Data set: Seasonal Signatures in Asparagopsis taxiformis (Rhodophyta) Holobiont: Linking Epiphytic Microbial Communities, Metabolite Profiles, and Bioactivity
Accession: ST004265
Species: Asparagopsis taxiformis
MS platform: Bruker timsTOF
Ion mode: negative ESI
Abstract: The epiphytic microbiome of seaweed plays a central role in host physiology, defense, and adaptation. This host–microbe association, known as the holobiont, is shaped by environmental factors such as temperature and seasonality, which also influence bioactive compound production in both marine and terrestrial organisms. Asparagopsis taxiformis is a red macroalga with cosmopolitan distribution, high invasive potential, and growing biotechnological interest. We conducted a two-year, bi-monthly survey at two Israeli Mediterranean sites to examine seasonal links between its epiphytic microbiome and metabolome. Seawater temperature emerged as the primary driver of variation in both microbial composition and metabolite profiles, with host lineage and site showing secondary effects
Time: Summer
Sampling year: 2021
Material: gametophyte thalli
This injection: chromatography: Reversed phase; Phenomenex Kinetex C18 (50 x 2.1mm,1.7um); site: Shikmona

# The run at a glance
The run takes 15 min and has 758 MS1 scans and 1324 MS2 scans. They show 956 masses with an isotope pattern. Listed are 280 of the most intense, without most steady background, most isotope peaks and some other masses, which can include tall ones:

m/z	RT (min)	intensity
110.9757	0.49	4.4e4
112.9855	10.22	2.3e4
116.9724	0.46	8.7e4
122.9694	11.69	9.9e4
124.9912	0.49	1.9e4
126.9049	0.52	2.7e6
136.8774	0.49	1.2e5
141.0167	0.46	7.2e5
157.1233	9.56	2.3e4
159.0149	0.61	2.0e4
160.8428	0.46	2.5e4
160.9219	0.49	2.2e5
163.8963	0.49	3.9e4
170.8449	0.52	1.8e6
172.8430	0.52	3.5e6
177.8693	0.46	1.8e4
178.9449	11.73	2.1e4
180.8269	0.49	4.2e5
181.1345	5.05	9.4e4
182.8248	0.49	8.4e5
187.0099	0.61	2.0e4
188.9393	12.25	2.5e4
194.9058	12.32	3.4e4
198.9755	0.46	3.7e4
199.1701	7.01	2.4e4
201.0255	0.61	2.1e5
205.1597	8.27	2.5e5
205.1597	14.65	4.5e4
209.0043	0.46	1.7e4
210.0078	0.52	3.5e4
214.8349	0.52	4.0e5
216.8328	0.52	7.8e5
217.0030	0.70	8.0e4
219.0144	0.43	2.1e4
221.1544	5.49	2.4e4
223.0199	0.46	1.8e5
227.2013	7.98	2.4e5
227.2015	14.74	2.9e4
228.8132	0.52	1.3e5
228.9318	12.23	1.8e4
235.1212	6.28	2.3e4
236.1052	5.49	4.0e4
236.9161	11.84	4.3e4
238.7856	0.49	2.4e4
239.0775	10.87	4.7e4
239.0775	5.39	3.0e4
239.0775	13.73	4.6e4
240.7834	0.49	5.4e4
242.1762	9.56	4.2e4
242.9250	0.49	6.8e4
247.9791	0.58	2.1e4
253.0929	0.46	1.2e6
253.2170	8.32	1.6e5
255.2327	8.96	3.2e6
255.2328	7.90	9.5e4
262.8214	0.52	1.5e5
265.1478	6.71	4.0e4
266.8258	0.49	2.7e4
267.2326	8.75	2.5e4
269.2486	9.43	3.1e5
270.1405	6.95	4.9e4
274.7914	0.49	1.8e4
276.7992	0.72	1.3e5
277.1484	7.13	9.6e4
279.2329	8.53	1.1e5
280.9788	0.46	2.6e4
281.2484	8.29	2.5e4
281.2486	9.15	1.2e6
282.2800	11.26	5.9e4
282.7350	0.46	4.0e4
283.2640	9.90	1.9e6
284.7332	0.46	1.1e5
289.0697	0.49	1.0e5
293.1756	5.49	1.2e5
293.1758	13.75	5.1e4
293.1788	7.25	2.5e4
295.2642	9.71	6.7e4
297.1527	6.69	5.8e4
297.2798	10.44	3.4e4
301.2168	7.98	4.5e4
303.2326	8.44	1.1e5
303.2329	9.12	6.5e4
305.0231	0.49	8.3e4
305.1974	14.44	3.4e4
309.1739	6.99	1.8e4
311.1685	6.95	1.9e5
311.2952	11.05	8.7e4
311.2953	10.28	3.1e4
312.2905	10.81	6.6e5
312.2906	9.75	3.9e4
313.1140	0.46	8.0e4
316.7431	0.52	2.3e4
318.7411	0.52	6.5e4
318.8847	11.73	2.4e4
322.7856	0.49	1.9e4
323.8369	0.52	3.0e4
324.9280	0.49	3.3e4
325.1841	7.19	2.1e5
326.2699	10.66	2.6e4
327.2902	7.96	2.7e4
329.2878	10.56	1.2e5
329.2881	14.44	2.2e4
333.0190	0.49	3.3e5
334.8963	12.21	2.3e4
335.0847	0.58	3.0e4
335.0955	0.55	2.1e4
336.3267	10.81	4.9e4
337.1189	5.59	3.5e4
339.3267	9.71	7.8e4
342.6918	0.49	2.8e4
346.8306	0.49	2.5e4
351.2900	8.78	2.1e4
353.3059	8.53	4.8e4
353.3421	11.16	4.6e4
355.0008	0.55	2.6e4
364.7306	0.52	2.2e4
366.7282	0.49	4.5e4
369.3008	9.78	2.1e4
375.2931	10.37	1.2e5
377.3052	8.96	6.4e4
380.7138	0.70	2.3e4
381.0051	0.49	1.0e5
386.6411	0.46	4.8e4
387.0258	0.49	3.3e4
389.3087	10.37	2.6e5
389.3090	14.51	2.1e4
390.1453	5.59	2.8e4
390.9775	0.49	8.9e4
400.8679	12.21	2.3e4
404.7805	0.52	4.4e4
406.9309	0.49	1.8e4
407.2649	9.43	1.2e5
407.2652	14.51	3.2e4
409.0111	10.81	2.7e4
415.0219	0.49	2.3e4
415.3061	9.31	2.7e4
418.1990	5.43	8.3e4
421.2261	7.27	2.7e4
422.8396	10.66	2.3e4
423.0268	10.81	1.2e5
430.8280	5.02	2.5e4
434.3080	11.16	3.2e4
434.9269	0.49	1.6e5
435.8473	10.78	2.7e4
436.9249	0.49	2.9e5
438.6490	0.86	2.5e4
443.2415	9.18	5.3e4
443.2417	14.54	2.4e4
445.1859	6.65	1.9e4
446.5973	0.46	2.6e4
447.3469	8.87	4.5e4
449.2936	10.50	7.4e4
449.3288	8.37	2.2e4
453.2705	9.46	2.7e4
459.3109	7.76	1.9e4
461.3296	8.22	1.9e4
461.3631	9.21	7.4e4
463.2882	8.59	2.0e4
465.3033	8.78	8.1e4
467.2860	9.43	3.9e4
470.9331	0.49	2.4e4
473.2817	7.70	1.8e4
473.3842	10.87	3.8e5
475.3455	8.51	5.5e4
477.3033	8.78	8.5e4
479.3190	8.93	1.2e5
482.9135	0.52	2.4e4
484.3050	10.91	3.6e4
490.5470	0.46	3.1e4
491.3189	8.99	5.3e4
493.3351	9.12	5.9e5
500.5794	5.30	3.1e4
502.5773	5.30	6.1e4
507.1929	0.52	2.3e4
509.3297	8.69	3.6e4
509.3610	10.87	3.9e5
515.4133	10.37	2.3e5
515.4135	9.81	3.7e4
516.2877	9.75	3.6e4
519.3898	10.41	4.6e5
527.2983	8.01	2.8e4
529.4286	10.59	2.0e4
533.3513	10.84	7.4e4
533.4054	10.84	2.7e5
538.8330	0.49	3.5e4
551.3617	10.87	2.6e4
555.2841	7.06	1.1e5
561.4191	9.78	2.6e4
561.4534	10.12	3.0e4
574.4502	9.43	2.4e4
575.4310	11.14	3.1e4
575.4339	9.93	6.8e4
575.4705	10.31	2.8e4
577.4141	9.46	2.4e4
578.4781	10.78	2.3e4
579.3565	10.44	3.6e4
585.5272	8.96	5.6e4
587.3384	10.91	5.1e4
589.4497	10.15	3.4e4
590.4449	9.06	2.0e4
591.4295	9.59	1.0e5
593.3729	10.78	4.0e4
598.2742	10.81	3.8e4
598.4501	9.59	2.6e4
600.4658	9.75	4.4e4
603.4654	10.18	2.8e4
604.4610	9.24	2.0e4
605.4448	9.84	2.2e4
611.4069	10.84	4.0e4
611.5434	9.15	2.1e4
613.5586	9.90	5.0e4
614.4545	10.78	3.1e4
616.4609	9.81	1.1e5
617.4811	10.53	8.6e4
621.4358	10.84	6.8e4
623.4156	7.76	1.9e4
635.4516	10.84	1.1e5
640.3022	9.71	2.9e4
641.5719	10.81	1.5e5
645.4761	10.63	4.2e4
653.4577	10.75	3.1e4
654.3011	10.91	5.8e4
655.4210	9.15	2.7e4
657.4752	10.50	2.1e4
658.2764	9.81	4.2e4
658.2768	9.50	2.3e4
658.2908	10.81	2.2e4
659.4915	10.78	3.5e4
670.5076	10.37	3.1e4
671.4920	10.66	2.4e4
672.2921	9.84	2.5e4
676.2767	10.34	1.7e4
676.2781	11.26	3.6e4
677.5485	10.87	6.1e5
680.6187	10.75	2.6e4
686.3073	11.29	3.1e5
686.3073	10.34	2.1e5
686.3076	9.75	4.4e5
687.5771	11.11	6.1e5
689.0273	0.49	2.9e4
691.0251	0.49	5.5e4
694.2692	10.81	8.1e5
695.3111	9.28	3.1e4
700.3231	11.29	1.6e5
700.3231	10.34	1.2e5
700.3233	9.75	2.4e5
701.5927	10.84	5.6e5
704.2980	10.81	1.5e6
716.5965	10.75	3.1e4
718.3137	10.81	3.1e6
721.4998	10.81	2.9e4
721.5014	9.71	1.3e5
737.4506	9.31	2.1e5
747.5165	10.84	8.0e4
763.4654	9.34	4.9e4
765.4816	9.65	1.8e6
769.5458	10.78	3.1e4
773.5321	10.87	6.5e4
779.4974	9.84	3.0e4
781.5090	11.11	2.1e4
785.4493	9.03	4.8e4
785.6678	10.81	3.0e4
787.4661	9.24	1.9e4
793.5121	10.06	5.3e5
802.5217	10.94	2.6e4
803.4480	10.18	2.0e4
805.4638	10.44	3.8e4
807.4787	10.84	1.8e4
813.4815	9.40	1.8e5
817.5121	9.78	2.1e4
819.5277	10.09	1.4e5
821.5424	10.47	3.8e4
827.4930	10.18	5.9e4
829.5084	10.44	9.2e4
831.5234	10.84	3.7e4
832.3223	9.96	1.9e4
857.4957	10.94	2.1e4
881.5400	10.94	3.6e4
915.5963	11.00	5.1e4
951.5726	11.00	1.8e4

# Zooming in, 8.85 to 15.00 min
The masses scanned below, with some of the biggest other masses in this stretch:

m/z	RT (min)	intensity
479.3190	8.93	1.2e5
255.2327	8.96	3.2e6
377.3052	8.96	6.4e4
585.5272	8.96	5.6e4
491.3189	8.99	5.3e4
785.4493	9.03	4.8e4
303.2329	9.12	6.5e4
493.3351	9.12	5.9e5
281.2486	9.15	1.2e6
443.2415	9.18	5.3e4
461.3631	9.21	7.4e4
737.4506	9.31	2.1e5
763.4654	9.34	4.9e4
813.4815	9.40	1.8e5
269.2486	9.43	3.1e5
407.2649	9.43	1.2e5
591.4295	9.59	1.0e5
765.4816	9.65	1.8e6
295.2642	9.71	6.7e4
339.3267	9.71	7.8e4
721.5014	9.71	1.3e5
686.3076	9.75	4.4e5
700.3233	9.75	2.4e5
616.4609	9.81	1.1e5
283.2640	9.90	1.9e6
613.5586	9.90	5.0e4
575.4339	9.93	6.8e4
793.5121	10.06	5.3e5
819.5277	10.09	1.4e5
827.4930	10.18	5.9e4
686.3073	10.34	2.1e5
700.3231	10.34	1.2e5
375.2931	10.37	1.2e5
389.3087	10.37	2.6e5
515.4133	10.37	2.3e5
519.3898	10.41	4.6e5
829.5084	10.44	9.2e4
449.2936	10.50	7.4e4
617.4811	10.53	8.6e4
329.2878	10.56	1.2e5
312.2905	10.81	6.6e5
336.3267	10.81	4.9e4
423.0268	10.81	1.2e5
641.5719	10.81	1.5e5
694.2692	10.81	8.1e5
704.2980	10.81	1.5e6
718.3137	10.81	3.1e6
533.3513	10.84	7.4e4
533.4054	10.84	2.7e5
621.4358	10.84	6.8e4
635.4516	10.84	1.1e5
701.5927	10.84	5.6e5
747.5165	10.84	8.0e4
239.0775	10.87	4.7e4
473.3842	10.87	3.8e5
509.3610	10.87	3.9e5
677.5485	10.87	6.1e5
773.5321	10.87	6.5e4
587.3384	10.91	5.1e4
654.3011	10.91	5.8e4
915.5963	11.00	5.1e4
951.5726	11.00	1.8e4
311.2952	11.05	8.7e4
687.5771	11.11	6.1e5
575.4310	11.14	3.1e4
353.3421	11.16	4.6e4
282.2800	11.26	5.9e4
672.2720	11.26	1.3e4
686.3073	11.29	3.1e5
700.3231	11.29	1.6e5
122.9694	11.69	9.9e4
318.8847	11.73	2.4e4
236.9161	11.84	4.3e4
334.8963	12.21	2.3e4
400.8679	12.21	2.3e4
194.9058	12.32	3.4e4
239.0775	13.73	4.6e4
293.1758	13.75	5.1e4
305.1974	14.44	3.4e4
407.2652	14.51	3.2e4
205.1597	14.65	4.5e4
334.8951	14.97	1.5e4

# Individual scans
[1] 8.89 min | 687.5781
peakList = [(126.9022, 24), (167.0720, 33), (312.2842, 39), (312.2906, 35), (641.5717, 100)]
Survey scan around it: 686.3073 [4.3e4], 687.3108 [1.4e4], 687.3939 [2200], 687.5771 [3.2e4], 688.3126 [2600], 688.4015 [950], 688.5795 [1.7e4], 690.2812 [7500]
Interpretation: Precursor loses CH2O2 to 641.5717. Assigned product ions: 641.5717 C39H77O6-, 167.0720 C9H11O3-. Ion formula probably C40H79O8-. (p = 0.85)

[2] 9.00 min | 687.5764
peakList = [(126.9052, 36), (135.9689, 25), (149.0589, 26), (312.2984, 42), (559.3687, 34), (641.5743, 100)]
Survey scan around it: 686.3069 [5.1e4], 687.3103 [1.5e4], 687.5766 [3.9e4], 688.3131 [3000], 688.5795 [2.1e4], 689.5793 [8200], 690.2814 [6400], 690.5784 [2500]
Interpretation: Ion formula probably C40H79O8-. A better scan would help confirm this. Some main peaks are unassigned, so the spectrum may be mixed.

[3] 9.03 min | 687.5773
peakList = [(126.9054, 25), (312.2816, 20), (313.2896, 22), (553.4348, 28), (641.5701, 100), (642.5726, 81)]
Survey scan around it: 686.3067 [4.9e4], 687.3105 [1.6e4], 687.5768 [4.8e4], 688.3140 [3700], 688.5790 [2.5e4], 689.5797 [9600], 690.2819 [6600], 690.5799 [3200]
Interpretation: Precursor loses CH2O2 to 641.5701. Ion formula probably C40H79O8-. A better scan would help confirm this.

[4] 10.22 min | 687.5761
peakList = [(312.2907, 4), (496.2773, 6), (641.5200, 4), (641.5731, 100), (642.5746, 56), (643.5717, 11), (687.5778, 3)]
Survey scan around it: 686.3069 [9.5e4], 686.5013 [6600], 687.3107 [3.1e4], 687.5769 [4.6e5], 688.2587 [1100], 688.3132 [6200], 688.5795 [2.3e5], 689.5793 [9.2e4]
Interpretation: Reads as inorganic or metal-containing ion. (p = 0.80)

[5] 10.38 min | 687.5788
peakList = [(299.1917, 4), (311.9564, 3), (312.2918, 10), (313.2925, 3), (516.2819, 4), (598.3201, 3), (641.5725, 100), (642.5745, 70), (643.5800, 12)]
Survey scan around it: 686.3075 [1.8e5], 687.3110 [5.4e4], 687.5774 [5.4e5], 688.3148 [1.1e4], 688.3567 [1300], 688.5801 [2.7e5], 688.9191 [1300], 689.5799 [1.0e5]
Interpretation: Reads as inorganic or metal-containing ion. (p = 0.80)

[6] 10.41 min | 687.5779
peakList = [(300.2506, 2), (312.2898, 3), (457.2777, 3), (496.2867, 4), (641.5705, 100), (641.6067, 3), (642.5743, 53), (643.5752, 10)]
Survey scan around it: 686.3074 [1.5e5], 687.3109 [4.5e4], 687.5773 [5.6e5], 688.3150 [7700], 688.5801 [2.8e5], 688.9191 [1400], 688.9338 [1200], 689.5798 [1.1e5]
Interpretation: Reads as inorganic or metal-containing ion. (p = 0.80)

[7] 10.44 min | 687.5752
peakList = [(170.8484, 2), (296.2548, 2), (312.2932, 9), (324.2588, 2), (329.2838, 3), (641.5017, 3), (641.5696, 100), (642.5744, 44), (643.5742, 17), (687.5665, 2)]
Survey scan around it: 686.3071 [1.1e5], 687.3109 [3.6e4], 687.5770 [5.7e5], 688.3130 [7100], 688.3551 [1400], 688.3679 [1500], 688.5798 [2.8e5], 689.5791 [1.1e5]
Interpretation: Reads as inorganic or metal-containing ion. (p = 0.80)

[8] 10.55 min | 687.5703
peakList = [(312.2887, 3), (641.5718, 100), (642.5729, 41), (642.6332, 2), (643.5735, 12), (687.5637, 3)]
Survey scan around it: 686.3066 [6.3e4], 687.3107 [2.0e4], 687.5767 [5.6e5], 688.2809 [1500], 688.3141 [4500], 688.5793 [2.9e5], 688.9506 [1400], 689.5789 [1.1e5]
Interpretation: Reads as inorganic or metal-containing ion. (p = 0.80)

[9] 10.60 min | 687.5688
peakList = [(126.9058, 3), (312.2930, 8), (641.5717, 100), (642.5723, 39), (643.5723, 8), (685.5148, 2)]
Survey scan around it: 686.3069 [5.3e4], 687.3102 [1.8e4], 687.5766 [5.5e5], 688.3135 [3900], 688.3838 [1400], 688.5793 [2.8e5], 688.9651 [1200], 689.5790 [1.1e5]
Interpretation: Reads as inorganic or metal-containing ion. (p = 0.80)

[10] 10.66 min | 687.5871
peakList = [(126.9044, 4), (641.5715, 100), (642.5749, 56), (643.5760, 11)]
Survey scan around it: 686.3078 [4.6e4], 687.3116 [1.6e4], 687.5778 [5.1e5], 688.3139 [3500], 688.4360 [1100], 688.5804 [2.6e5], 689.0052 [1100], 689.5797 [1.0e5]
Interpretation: Reads as inorganic or metal-containing ion. A better scan would help confirm this. (p = 0.74)

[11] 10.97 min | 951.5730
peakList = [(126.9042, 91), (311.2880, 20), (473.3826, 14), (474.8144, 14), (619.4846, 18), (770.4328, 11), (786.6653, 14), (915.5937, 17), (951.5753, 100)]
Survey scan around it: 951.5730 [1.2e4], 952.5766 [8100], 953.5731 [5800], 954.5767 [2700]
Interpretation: Precursor loses HCl to 915.5937. Ion formula probably C56H84ClO10-. This ion alone may not settle the call.

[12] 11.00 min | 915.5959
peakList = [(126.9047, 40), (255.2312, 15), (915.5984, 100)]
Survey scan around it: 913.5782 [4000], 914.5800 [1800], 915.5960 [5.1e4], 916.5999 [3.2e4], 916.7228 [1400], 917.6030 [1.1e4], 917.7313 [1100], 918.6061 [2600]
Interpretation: Ion formula probably C56H83O10-. A better scan would help confirm this.

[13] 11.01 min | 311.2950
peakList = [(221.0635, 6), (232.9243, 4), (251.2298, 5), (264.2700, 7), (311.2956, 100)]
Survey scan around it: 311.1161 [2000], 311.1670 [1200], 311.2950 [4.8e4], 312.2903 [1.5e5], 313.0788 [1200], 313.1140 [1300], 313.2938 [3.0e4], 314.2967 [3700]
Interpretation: Ion formula probably C20H39O2-.

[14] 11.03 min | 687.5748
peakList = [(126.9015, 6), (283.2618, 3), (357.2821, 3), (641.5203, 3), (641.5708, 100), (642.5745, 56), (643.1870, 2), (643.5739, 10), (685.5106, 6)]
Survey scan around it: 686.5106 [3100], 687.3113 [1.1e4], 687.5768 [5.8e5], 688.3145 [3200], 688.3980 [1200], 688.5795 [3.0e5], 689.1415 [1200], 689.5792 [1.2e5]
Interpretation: Reads as inorganic or metal-containing ion. (p = 0.80)

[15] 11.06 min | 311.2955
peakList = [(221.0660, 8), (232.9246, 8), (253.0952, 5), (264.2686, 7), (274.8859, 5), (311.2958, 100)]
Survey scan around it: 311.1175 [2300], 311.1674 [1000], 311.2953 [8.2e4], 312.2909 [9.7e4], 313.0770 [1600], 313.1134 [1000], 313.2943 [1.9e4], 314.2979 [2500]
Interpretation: Ion formula probably C20H39O2-.

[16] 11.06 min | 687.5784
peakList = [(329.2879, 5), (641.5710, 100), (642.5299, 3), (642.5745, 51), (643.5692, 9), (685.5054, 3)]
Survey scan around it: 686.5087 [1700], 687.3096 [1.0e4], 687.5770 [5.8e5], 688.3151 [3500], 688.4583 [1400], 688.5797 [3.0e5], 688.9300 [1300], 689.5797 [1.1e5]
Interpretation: Reads as inorganic or metal-containing ion. (p = 0.80)

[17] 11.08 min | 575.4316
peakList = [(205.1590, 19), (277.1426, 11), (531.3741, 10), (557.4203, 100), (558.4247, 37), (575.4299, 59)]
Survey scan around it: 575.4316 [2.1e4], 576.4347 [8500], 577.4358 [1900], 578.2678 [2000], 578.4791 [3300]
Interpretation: Precursor loses H2O to 557.4203. C35H59O6-; most likely C35H60O6 as [M-H]-. No structure assigned. A better scan would help confirm this. (p = 0.71)

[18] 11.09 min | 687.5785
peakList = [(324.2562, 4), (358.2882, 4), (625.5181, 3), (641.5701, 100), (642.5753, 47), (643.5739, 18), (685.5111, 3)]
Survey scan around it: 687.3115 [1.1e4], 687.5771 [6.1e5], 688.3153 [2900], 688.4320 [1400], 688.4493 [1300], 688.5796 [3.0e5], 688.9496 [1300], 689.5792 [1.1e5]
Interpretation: Reads as inorganic or metal-containing ion. (p = 0.80)

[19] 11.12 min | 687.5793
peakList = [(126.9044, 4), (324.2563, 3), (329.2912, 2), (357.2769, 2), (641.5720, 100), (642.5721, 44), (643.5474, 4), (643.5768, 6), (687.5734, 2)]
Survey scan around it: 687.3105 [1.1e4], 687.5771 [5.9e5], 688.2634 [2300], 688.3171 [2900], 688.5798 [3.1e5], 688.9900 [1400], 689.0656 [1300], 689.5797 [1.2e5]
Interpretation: Reads as inorganic or metal-containing ion. (p = 0.80)

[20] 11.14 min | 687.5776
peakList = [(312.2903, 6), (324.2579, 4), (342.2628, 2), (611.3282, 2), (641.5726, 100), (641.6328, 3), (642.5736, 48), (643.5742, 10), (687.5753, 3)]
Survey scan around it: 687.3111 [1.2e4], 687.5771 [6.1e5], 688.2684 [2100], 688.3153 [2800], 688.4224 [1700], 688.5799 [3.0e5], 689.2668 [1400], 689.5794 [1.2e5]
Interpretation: Reads as inorganic or metal-containing ion. (p = 0.80)

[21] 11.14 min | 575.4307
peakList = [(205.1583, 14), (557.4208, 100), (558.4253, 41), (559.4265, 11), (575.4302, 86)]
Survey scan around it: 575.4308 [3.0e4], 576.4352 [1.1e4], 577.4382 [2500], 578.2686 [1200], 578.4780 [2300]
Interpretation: Precursor loses H2O to 557.4208. Composition C35H59O6-; not identified further. A better scan would help confirm this. (p = 0.94)

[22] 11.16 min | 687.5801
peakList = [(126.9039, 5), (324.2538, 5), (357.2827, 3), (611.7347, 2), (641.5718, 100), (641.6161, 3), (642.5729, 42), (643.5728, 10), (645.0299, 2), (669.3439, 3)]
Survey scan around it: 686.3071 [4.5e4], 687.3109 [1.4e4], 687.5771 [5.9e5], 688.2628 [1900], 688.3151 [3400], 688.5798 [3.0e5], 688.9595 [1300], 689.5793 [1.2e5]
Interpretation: Reads as inorganic or metal-containing ion. (p = 0.80)

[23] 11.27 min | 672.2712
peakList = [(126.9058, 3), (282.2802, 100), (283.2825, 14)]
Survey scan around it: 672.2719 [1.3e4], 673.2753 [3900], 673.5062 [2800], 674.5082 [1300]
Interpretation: Formula candidates: C27H46NO18-, score 0.21. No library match.

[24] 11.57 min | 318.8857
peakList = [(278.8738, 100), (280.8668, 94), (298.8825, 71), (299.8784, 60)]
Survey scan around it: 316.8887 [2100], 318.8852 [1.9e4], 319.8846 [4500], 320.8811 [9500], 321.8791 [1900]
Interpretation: Reads as inorganic or metal-containing ion. A better scan would help confirm this. (p = 0.78)

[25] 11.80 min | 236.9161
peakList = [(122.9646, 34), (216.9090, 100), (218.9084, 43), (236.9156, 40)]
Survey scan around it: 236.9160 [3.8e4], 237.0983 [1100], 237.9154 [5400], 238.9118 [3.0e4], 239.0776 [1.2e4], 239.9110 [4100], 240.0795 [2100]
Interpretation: Reads as inorganic or metal-containing ion. A better scan would help confirm this. (p = 0.78)

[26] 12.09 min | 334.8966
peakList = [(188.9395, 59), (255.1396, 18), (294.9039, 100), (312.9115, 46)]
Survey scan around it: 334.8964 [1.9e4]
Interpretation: Reads as inorganic or metal-containing ion. (p = 0.80)

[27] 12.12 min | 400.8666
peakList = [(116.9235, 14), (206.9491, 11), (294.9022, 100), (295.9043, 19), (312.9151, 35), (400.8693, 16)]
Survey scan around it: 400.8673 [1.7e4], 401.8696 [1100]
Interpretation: Reads as inorganic or metal-containing ion. (p = 0.80)

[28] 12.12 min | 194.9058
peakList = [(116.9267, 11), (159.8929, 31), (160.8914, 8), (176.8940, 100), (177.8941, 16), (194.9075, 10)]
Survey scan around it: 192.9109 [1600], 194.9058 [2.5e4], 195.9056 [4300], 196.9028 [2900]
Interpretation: Reads as inorganic or metal-containing ion. (p = 0.80)

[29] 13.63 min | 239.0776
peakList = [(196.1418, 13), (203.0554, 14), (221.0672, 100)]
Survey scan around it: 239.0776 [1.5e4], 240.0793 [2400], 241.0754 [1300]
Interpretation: Precursor loses H2O to 221.0672, 2 H2O to 203.0554. C8H15O8-; most likely C8H16O8 as [M-H]-. No structure assigned. (p = 0.84).
Chance of each structure for C8H16O8 [M-H]-:
  2,3,4,5,6,8-hexahydroxyoctanoic acid, O=C(O)C(O)C(O)C(O)C(O)C(O)CCO (0.04)
  3,4,5,6,7,8-hexahydroxyoctanoic acid, O=C(O)CC(O)C(O)C(O)C(O)C(O)CO (0.04)
  2,4,5,6,7,8-hexahydroxyoctanoic acid, O=C(O)C(O)CC(O)C(O)C(O)C(O)CO (in silico) (0.03)
  none of these (0.89)

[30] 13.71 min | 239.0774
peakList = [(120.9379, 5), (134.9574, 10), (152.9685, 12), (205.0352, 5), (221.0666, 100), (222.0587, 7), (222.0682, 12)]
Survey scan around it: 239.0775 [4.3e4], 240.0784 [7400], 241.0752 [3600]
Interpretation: Precursor loses H2O to 221.0666. C8H15O8-; most likely C8H16O8 as [M-H]-. No structure assigned. A better scan would help confirm this. (p = 0.78)

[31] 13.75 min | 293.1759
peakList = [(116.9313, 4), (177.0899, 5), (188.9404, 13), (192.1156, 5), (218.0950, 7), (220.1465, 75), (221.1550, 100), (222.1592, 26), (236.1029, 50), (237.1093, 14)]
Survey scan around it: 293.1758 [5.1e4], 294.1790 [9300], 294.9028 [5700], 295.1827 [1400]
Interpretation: Composition C17H25O4-; not identified further. A better scan would help confirm this. (p = 0.97)

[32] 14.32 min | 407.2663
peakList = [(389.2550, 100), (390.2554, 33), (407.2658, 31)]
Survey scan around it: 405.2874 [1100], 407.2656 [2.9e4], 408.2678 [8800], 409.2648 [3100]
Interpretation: Precursor loses H2O to 389.2550. Ion formula probably C20H39O8-. A better scan would help confirm this. (p = 0.80)

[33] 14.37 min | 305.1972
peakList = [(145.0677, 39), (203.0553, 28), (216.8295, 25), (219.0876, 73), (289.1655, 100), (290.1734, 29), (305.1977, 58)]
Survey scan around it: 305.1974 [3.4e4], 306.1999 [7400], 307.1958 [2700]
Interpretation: Ion formula probably C15H29O6-. A better scan would help confirm this. (p = 0.82).
Chance of each structure for C15H30O6 [M-H]-:
  CCCCCCCCCOC1OC(CO)C(O)C(O)C1O (0.10)
  none of these (0.90)

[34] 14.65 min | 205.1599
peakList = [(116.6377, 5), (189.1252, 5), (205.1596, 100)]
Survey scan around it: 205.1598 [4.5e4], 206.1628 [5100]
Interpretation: Composition C14H21O-; not identified further. A better scan would help confirm this.

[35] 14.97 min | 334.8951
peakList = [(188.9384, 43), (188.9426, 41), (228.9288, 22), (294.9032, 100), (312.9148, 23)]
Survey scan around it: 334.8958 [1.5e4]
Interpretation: Reads as inorganic or metal-containing ion. (p = 0.80)

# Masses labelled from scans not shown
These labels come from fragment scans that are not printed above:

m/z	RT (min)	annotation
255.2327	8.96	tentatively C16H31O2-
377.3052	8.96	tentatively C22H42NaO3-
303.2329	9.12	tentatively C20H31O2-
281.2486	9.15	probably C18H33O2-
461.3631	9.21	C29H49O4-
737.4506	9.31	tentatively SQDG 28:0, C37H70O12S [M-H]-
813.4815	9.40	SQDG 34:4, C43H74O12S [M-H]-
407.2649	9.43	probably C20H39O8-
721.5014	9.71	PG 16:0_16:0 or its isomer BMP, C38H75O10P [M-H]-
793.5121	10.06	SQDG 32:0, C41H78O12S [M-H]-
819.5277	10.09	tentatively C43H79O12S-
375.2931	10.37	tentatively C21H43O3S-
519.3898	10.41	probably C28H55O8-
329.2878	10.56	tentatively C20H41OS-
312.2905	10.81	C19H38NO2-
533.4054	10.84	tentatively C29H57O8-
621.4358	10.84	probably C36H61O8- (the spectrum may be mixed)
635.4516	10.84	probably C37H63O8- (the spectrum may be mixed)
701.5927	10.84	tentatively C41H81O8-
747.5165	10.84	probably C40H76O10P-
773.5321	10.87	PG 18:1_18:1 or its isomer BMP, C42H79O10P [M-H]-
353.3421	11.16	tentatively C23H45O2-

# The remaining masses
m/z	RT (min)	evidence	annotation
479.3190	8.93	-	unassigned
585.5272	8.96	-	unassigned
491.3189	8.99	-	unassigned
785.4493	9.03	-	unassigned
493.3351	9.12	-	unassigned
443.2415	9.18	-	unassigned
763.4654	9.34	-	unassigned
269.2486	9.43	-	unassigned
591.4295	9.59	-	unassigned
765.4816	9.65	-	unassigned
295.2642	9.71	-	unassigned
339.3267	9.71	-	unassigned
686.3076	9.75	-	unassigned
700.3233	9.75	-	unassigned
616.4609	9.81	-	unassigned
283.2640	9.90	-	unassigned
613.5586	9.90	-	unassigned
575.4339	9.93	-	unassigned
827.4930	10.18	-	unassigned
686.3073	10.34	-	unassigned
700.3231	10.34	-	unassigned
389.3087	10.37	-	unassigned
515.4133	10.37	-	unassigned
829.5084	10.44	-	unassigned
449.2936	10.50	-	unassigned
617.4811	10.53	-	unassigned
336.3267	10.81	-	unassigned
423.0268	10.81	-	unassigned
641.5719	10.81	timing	probably [M-H]- of the molecule that gives 701.5927 (tentatively C39H78O6)
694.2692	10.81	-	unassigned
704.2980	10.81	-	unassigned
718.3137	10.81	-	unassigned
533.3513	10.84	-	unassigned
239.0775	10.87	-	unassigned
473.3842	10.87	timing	probably [M-H]- of the molecule that gives 533.4054 (tentatively C27H54O6)
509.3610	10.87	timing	probably [M+Cl]- of the molecule that gives 533.4054 (tentatively C27H54O6)
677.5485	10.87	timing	probably [M+Cl]- of the molecule that gives 701.5927 (tentatively C39H78O6)
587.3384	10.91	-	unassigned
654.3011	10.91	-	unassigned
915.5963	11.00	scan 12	tentatively C56H83O10-
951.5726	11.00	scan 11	tentatively C56H84ClO10-
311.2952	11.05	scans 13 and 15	tentatively C20H39O2-
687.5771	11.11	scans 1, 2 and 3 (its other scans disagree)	tentatively C40H79O8-
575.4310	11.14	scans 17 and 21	probably C35H60O6 [M-H]-
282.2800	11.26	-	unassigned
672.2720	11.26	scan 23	unassigned
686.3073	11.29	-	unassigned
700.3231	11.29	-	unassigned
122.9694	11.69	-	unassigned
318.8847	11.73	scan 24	probably an inorganic or metal-containing ion
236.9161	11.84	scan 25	probably an inorganic or metal-containing ion
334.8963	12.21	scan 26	probably an inorganic or metal-containing ion
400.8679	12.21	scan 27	probably an inorganic or metal-containing ion
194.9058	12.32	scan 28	probably an inorganic or metal-containing ion
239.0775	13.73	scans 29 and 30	probably C8H16O8 [M-H]-
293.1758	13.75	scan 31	probably C17H25O4-
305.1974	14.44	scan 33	tentatively C15H29O6-
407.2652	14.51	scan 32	tentatively C20H39O8-
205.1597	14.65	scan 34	probably C14H21O-
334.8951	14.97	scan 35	probably an inorganic or metal-containing ion

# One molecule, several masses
- At 10.84 min, 3 masses probably come from one molecule, C39H78O6: 701.5927 [M+CH3COO]-, 641.5719 [M-H]- and 677.5485 [M+Cl]-.
- At 10.84 min, 3 masses probably come from one molecule, C27H54O6: 533.4054 [M+CH3COO]-, 473.3842 [M-H]- and 509.3610 [M+Cl]-.